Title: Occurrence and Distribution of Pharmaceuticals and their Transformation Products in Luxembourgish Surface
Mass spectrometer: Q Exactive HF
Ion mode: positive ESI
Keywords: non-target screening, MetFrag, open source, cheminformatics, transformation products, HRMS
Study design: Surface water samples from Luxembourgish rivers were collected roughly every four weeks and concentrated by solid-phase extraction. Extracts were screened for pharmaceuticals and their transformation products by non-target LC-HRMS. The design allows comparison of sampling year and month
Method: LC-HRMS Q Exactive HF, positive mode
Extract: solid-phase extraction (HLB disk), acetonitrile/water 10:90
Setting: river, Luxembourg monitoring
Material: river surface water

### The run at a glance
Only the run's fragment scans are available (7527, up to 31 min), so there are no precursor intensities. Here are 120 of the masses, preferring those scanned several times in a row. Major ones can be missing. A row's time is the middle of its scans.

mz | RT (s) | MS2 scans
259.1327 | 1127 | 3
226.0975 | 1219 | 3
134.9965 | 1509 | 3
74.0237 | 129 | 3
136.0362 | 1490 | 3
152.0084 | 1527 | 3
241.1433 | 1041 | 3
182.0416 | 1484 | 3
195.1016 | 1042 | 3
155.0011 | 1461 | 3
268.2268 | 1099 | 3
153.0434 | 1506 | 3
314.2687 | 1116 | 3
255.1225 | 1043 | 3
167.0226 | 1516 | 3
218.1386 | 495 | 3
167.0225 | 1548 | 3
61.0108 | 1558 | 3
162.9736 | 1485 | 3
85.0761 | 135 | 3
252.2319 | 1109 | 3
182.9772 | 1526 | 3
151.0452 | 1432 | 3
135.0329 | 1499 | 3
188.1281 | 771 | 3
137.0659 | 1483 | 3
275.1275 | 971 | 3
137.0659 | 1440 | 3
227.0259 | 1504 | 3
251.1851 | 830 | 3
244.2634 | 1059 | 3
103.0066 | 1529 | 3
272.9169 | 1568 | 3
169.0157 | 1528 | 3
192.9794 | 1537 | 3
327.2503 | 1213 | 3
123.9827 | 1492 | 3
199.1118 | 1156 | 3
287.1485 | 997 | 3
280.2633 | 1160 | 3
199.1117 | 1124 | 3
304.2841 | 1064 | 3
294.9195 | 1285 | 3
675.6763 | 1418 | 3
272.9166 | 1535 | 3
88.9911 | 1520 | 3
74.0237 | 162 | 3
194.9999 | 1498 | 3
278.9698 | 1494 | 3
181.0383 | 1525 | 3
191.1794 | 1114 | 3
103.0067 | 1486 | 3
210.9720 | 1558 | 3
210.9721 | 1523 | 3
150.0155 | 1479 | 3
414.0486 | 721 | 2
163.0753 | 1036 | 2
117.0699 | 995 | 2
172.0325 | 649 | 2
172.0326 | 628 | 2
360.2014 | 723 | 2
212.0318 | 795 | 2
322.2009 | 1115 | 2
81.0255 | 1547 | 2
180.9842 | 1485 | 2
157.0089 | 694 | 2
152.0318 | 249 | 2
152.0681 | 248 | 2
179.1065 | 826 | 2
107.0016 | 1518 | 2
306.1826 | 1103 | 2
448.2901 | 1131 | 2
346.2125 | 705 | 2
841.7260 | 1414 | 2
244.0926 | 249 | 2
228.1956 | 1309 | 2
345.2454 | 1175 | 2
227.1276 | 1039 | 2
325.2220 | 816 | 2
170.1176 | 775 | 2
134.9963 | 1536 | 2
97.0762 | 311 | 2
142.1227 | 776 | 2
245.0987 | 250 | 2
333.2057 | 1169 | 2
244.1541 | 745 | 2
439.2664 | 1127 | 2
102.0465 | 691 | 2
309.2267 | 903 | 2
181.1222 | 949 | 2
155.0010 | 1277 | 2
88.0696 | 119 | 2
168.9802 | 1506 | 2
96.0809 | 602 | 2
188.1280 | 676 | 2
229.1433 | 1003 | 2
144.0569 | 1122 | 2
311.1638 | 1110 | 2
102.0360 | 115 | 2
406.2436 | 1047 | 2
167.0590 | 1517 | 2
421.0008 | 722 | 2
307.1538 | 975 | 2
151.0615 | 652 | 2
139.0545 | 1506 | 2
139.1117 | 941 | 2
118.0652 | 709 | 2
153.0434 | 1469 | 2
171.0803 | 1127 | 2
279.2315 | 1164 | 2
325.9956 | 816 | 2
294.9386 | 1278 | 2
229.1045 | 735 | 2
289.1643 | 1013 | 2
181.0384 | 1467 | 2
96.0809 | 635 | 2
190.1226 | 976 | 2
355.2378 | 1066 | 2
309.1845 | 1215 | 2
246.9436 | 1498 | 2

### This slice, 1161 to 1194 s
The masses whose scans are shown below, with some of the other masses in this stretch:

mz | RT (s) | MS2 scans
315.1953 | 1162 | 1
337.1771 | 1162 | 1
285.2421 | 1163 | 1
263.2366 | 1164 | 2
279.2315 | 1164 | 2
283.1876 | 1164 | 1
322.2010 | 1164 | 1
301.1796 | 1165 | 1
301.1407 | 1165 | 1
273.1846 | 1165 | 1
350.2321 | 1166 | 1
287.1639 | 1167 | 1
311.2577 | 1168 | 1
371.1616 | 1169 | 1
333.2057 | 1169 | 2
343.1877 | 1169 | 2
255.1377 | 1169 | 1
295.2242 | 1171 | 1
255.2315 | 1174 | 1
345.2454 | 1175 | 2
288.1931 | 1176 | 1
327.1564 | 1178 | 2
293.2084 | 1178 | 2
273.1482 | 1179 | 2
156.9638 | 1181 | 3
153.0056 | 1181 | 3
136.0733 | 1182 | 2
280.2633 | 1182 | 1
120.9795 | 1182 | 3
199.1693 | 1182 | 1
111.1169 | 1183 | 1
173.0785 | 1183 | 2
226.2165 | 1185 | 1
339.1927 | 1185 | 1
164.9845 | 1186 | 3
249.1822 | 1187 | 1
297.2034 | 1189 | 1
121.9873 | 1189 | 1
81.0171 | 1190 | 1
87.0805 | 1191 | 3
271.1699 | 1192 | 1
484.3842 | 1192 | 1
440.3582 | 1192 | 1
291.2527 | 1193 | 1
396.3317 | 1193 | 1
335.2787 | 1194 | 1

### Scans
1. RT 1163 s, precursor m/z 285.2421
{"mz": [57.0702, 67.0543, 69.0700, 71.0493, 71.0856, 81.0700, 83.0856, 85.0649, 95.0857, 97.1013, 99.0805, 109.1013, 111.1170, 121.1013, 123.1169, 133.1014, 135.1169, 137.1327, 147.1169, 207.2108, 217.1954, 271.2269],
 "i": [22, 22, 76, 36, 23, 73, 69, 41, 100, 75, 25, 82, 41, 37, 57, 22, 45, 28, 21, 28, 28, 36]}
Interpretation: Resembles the [M+H]+ spectrum of FA 18:2;O (m/z 297.2424); the precursor differs by -C. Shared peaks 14, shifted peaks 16. Ion C17H33O3+, neutral C17H32O3. Treat the relationship as a lead only.
Peak formulas, by exact mass: 147.1169 C11H15+; 137.1327 C10H17+; 135.1169 C10H15+; 133.1014 C10H13+; 123.1169 C9H15+; 121.1013 C9H13+; 111.1170 C8H15+; 109.1013 C8H13+; 99.0805 C6H11O+; 97.1013 C7H13+; 95.0857 C7H11+; 85.0649 C5H9O+; 83.0856 C6H11+; 81.0700 C6H9+; 71.0856 C5H11+; 71.0493 C4H7O+; 69.0700 C5H9+; 67.0543 C5H7+; 57.0702 C4H9+

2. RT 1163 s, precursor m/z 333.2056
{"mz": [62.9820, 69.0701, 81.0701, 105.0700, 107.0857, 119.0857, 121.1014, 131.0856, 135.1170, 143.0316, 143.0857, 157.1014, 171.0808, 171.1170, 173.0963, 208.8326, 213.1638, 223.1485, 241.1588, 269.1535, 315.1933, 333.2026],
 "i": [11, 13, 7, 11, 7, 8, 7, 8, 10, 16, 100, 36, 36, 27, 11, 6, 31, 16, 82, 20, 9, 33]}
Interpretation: Ion formula C20H29O4+; adduct and structure open. (p = 0.98).
Peak formulas, by exact mass: 333.2026 C20H29O4+ (precursor); 269.1535 C18H21O2+; 241.1588 C17H21O+; 223.1485 C17H19+; 213.1638 C16H21+; 173.0963 C12H13O+; 171.1170 C13H15+; 171.0808 C12H11O+; 157.1014 C12H13+; 143.0857 C11H11+; 135.1170 C10H15+; 131.0856 C10H11+; 121.1014 C9H13+; 119.0857 C9H11+; 107.0857 C8H11+; 105.0700 C8H9+; 81.0701 C6H9+; 69.0701 C5H9+

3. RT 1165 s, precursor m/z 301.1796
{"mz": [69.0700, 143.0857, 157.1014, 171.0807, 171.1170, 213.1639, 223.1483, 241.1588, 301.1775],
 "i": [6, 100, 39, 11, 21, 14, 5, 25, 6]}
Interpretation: Ion formula C19H25O3+; adduct and structure open. (p = 0.99).
Peak formulas, by exact mass: 301.1775 C19H25O3+ (precursor); 241.1588 C17H21O+; 223.1483 C17H19+; 213.1639 C16H21+; 171.1170 C13H15+; 171.0807 C12H11O+; 157.1014 C12H13+; 143.0857 C11H11+; 69.0700 C5H9+

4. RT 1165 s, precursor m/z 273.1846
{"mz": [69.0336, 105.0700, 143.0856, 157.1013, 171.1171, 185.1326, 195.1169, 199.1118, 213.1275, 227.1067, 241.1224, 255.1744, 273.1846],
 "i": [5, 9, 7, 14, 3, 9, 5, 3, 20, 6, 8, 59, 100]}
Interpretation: Ion formula C18H25O2+; adduct and structure open. (p = 1.00).
Peak formulas, by exact mass: 273.1846 C18H25O2+ (precursor); 255.1744 C18H23O+; 213.1275 C15H17O+; 199.1118 C14H15O+; 195.1169 C15H15+; 185.1326 C14H17+; 171.1171 C13H15+; 157.1013 C12H13+; 143.0856 C11H11+; 105.0700 C8H9+; 69.0336 C4H5O+

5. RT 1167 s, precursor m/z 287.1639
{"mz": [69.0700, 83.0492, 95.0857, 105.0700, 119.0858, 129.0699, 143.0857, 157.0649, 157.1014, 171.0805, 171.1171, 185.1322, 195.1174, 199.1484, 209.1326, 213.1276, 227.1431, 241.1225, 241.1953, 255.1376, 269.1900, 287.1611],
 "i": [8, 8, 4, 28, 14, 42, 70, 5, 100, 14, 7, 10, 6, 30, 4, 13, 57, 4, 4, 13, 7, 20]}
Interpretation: Ion formula C18H23O3+; adduct and structure open. (p = 0.99).
Peak formulas, by exact mass: 255.1376 C17H19O2+; 241.1225 C16H17O2+; 227.1431 C16H19O+; 213.1276 C15H17O+; 209.1326 C16H17+; 199.1484 C15H19+; 195.1174 C15H15+; 185.1322 C14H17+; 171.1171 C13H15+; 171.0805 C12H11O+; 157.1014 C12H13+; 157.0649 C11H9O+; 143.0857 C11H11+; 129.0699 C10H9+; 119.0858 C9H11+; 105.0700 C8H9+; 95.0857 C7H11+; 83.0492 C5H7O+; 69.0700 C5H9+

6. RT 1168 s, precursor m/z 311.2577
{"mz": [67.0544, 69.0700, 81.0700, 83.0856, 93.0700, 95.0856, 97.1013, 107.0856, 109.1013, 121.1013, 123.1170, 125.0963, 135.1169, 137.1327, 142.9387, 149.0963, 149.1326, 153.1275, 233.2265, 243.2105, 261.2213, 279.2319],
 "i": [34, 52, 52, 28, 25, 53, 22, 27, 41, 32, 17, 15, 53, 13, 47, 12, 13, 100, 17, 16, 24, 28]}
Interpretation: Ion formula C19H35O3+; adduct and structure open. (p = 1.00).
Peak formulas, by exact mass: 279.2319 C18H31O2+; 261.2213 C18H29O+; 243.2105 C18H27+; 233.2265 C17H29+; 153.1275 C10H17O+; 149.1326 C11H17+; 149.0963 C10H13O+; 137.1327 C10H17+; 135.1169 C10H15+; 125.0963 C8H13O+; 123.1170 C9H15+; 121.1013 C9H13+; 109.1013 C8H13+; 107.0856 C8H11+; 97.1013 C7H13+; 95.0856 C7H11+; 93.0700 C7H9+; 83.0856 C6H11+; 81.0700 C6H9+; 69.0700 C5H9+; 67.0544 C5H7+

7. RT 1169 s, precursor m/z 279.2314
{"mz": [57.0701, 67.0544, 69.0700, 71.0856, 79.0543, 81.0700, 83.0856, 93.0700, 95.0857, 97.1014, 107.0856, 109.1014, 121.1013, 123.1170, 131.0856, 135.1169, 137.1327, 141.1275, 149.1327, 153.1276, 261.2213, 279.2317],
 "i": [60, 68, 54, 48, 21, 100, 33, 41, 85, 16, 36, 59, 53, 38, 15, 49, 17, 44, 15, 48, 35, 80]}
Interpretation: Ion formula C18H31O2+; adduct and structure open. (p = 1.00).
Peak formulas, by exact mass: 279.2317 C18H31O2+ (precursor); 261.2213 C18H29O+; 153.1276 C10H17O+; 149.1327 C11H17+; 141.1275 C9H17O+; 137.1327 C10H17+; 135.1169 C10H15+; 131.0856 C10H11+; 123.1170 C9H15+; 121.1013 C9H13+; 109.1014 C8H13+; 107.0856 C8H11+; 97.1014 C7H13+; 95.0857 C7H11+; 93.0700 C7H9+; 83.0856 C6H11+; 81.0700 C6H9+; 79.0543 C6H7+; 71.0856 C5H11+; 69.0700 C5H9+; 67.0544 C5H7+; 57.0701 C4H9+

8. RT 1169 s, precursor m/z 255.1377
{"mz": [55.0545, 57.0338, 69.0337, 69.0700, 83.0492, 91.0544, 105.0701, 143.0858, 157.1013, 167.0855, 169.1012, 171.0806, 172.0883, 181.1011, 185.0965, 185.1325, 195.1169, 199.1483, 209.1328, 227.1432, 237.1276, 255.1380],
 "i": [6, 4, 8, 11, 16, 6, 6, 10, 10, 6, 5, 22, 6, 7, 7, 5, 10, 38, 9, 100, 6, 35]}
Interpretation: Ion formula C17H19O2+; adduct and structure open. (p = 0.99).
Peak formulas, by exact mass: 255.1380 C17H19O2+ (precursor); 237.1276 C17H17O+; 227.1432 C16H19O+; 209.1328 C16H17+; 199.1483 C15H19+; 195.1169 C15H15+; 185.1325 C14H17+; 185.0965 C13H13O+; 181.1011 C14H13+; 171.0806 C12H11O+; 169.1012 C13H13+; 167.0855 C13H11+; 157.1013 C12H13+; 143.0858 C11H11+; 105.0701 C8H9+; 91.0544 C7H7+; 83.0492 C5H7O+; 69.0700 C5H9+; 69.0337 C4H5O+; 57.0338 C3H5O+; 55.0545 C4H7+

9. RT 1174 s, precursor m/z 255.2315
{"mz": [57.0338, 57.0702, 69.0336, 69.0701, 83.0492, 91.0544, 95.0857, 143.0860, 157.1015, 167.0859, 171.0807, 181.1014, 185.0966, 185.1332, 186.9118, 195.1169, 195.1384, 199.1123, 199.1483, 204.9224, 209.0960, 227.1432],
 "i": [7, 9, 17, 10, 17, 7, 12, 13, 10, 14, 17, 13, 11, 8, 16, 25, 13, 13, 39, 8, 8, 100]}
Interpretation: Tentative composition C16H31O2+. This spectrum alone may not be enough to confirm it. Some main peaks are unassigned, so the spectrum may be mixed.

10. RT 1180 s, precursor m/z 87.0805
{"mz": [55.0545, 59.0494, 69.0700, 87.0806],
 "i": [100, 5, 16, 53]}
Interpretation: C5H11O+; most likely C5H10O as [M+H]+. No structure assigned. (p = 1.00).
Chance of each structure for C5H10O [M+H]+: Pentanal, CCCCC=O 6%; 2-Pentanone, CCCC(C)=O 5%; Isovaleraldehyde, CC(C)CC=O 5%; not listed 84%
Peak formulas, by exact mass: 87.0806 C5H11O+ (precursor); 69.0700 C5H9+; 59.0494 C3H7O+; 55.0545 C4H7+

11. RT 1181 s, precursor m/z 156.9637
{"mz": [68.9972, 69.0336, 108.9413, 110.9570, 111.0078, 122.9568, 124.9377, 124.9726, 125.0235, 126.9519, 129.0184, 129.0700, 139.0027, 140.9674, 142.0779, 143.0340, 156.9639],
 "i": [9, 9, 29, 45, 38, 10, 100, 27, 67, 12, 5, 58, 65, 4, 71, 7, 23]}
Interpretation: Likely inorganic or metal-containing ion. This scan alone may not settle the call. (p = 0.78)

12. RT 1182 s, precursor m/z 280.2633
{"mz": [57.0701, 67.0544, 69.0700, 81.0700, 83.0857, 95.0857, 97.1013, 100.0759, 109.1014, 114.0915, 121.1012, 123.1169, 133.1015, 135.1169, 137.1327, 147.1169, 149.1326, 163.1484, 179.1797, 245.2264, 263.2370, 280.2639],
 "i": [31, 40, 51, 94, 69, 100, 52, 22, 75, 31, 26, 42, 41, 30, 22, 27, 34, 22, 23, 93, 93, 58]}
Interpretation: Ion formula C18H34NO+; adduct and structure open. (p = 1.00).
Peak formulas, by exact mass: 280.2639 C18H34NO+ (precursor); 263.2370 C18H31O+; 245.2264 C18H29+; 179.1797 C13H23+; 163.1484 C12H19+; 149.1326 C11H17+; 147.1169 C11H15+; 137.1327 C10H17+; 135.1169 C10H15+; 133.1015 C10H13+; 123.1169 C9H15+; 121.1012 C9H13+; 114.0915 C6H12NO+; 109.1014 C8H13+; 100.0759 C5H10NO+; 97.1013 C7H13+; 95.0857 C7H11+; 83.0857 C6H11+; 81.0700 C6H9+; 69.0700 C5H9+; 67.0544 C5H7+; 57.0701 C4H9+

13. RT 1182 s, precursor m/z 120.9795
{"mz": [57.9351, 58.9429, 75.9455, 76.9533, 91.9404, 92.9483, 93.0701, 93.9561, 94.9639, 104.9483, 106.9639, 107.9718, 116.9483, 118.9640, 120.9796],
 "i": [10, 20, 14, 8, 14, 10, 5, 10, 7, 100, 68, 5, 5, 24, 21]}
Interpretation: Likely inorganic or metal-containing ion. (p = 0.80)

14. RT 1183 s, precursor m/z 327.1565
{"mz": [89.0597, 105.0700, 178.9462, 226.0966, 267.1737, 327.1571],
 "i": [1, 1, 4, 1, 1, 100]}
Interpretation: Tentative composition C18H24NaO4+.

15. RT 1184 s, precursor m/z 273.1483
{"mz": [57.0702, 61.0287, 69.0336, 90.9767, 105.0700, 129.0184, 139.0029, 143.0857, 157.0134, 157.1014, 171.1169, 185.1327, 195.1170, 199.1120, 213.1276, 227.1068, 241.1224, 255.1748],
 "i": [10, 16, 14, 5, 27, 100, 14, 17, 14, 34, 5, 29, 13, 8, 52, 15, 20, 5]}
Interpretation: Ion formula C17H21O3+; adduct and structure open. (p = 0.99).
Peak formulas, by exact mass: 241.1224 C16H17O2+; 227.1068 C15H15O2+; 213.1276 C15H17O+; 199.1120 C14H15O+; 195.1170 C15H15+; 185.1327 C14H17+; 171.1169 C13H15+; 157.1014 C12H13+; 143.0857 C11H11+; 105.0700 C8H9+; 69.0336 C4H5O+; 61.0287 C2H5O2+; 57.0702 C4H9+

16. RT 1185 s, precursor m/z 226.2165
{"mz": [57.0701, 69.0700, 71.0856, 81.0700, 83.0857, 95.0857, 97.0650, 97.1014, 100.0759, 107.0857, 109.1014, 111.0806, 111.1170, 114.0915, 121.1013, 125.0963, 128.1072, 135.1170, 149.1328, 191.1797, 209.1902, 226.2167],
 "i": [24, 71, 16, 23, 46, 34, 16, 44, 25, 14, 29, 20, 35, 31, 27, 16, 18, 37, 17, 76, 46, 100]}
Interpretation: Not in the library, but it fragments like FA 18:1 amide offset by -56.0626 = -C4H8. (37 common, 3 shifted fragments) So [M+H]+ of C14H27NO. Reads as C4H8 fewer (shorter chain).
Peak formulas, by exact mass: 226.2167 C14H28NO+ (precursor); 209.1902 C14H25O+; 191.1797 C14H23+; 149.1328 C11H17+; 128.1072 C7H14NO+; 125.0963 C8H13O+; 121.1013 C9H13+; 114.0915 C6H12NO+; 111.1170 C8H15+; 111.0806 C7H11O+; 109.1014 C8H13+; 107.0857 C8H11+; 100.0759 C5H10NO+; 97.1014 C7H13+; 97.0650 C6H9O+; 95.0857 C7H11+; 83.0857 C6H11+; 81.0700 C6H9+; 71.0856 C5H11+; 69.0700 C5H9+; 57.0701 C4H9+

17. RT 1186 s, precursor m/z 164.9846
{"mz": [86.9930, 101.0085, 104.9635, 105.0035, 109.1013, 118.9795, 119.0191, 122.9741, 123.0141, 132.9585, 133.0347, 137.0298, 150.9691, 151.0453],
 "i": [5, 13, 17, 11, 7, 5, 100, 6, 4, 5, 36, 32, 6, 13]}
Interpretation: Neutral losses: C2H4O2 to 104.9635. Formula: undetermined. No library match.

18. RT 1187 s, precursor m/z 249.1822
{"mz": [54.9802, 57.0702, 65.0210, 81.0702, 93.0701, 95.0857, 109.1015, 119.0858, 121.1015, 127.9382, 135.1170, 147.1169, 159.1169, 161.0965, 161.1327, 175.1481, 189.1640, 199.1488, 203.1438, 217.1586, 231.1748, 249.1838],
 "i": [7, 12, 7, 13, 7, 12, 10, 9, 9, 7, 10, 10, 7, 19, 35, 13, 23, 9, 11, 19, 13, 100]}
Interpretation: By mass alone: 109.1015 C8H13+, 95.0857 C7H11+, 81.0702 C6H9+, 57.0702 C4H9+. Formula: undetermined. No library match.

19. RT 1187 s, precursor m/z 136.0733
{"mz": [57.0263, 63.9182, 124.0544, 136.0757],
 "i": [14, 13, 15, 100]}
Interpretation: Tentative composition C6H11NNaO+.

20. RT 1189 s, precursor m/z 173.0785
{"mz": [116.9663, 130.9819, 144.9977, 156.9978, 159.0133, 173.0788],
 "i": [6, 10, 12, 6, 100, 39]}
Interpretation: Tentative composition C6H14NaO4+. Another ion of the same compound would help confirm this. Some main peaks are unassigned, so the spectrum may be mixed.

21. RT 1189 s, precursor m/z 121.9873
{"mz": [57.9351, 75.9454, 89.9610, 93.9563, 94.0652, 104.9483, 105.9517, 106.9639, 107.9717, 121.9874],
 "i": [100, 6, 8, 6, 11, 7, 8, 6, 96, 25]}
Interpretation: Likely inorganic or metal-containing ion. (p = 0.80)

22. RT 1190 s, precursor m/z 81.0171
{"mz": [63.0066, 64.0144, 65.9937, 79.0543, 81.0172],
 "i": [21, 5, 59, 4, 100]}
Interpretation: Neutral losses: H2O to 63.0066. Formula: undetermined. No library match.

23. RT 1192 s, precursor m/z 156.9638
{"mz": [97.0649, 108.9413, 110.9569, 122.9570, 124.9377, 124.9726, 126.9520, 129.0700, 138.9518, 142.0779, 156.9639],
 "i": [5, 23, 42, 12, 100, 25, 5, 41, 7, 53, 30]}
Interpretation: Likely inorganic or metal-containing ion. (p = 0.80)

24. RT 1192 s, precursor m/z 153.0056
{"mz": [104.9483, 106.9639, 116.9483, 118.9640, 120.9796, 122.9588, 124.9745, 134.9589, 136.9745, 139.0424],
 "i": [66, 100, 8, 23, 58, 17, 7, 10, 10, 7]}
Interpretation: Likely inorganic or metal-containing ion. (p = 0.80)

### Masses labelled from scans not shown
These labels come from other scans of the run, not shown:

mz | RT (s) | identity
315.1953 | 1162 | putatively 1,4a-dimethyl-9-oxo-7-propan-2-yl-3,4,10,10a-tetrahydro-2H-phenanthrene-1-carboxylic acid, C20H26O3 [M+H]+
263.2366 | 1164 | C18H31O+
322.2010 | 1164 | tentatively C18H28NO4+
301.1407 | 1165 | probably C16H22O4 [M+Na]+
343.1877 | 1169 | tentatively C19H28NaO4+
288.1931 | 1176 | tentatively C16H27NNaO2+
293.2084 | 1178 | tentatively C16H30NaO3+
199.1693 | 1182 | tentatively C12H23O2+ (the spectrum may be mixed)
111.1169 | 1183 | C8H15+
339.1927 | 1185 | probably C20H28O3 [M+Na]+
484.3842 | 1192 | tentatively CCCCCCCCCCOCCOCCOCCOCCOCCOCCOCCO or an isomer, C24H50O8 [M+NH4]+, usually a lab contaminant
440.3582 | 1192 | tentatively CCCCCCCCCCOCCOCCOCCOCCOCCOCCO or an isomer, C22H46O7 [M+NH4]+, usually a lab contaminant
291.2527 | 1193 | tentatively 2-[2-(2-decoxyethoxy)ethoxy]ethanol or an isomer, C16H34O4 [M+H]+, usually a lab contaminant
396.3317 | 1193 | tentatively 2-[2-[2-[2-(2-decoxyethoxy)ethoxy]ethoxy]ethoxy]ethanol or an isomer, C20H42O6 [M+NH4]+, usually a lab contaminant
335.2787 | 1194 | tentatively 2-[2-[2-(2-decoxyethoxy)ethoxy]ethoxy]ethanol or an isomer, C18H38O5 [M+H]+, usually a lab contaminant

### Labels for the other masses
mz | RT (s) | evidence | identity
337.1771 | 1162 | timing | probably [M+Na]+ of the molecule that gives 315.1953 (C20H26O3)
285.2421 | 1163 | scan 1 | probably C17H32O3 [M+H]+
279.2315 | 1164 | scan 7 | C18H31O2+
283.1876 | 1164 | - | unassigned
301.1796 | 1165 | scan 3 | C19H25O3+
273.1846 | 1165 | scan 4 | C18H25O2+
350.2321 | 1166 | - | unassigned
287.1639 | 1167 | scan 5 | C18H23O3+
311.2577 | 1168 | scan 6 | C19H35O3+
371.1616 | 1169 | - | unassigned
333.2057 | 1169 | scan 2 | C20H29O4+
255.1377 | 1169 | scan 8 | C17H19O2+
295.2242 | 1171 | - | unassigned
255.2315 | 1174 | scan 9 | tentatively C16H31O2+ (the spectrum may be mixed)
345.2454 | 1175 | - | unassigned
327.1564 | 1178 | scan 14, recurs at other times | tentatively C18H24NaO4+ (perhaps background, or a peak's tail)
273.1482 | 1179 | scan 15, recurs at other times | C17H21O3+ (perhaps background, or a peak's tail)
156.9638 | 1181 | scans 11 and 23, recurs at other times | probably an inorganic or metal-containing ion (perhaps background, or a peak's tail)
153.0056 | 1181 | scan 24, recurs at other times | probably an inorganic or metal-containing ion (perhaps background, or a peak's tail)
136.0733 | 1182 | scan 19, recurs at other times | tentatively C6H11NNaO+ (perhaps background, or a peak's tail)
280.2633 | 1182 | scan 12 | C18H34NO+
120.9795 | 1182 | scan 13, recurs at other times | probably an inorganic or metal-containing ion (perhaps background, or a peak's tail)
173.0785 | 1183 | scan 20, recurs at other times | tentatively C6H14NaO4+ (the spectrum may be mixed) (perhaps background, or a peak's tail)
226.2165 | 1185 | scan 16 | probably C14H27NO [M+H]+
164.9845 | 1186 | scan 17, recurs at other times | unassigned (perhaps background, or a peak's tail)
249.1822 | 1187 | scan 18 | unassigned
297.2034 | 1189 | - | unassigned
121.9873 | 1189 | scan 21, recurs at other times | probably an inorganic or metal-containing ion (perhaps background, or a peak's tail)
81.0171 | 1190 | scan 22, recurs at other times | unassigned (perhaps background, or a peak's tail)
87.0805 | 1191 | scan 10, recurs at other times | probably C5H10O [M+H]+ (perhaps background, or a peak's tail)
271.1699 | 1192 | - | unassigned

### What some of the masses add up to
- At 1162 s, 2 masses probably come from one molecule, putatively 1,4a-dimethyl-9-oxo-7-propan-2-yl-3,4,10,10a-tetrahydro-2H-phenanthrene-1-carboxylic acid (C20H26O3): 315.1953 [M+H]+ and 337.1771 [M+Na]+.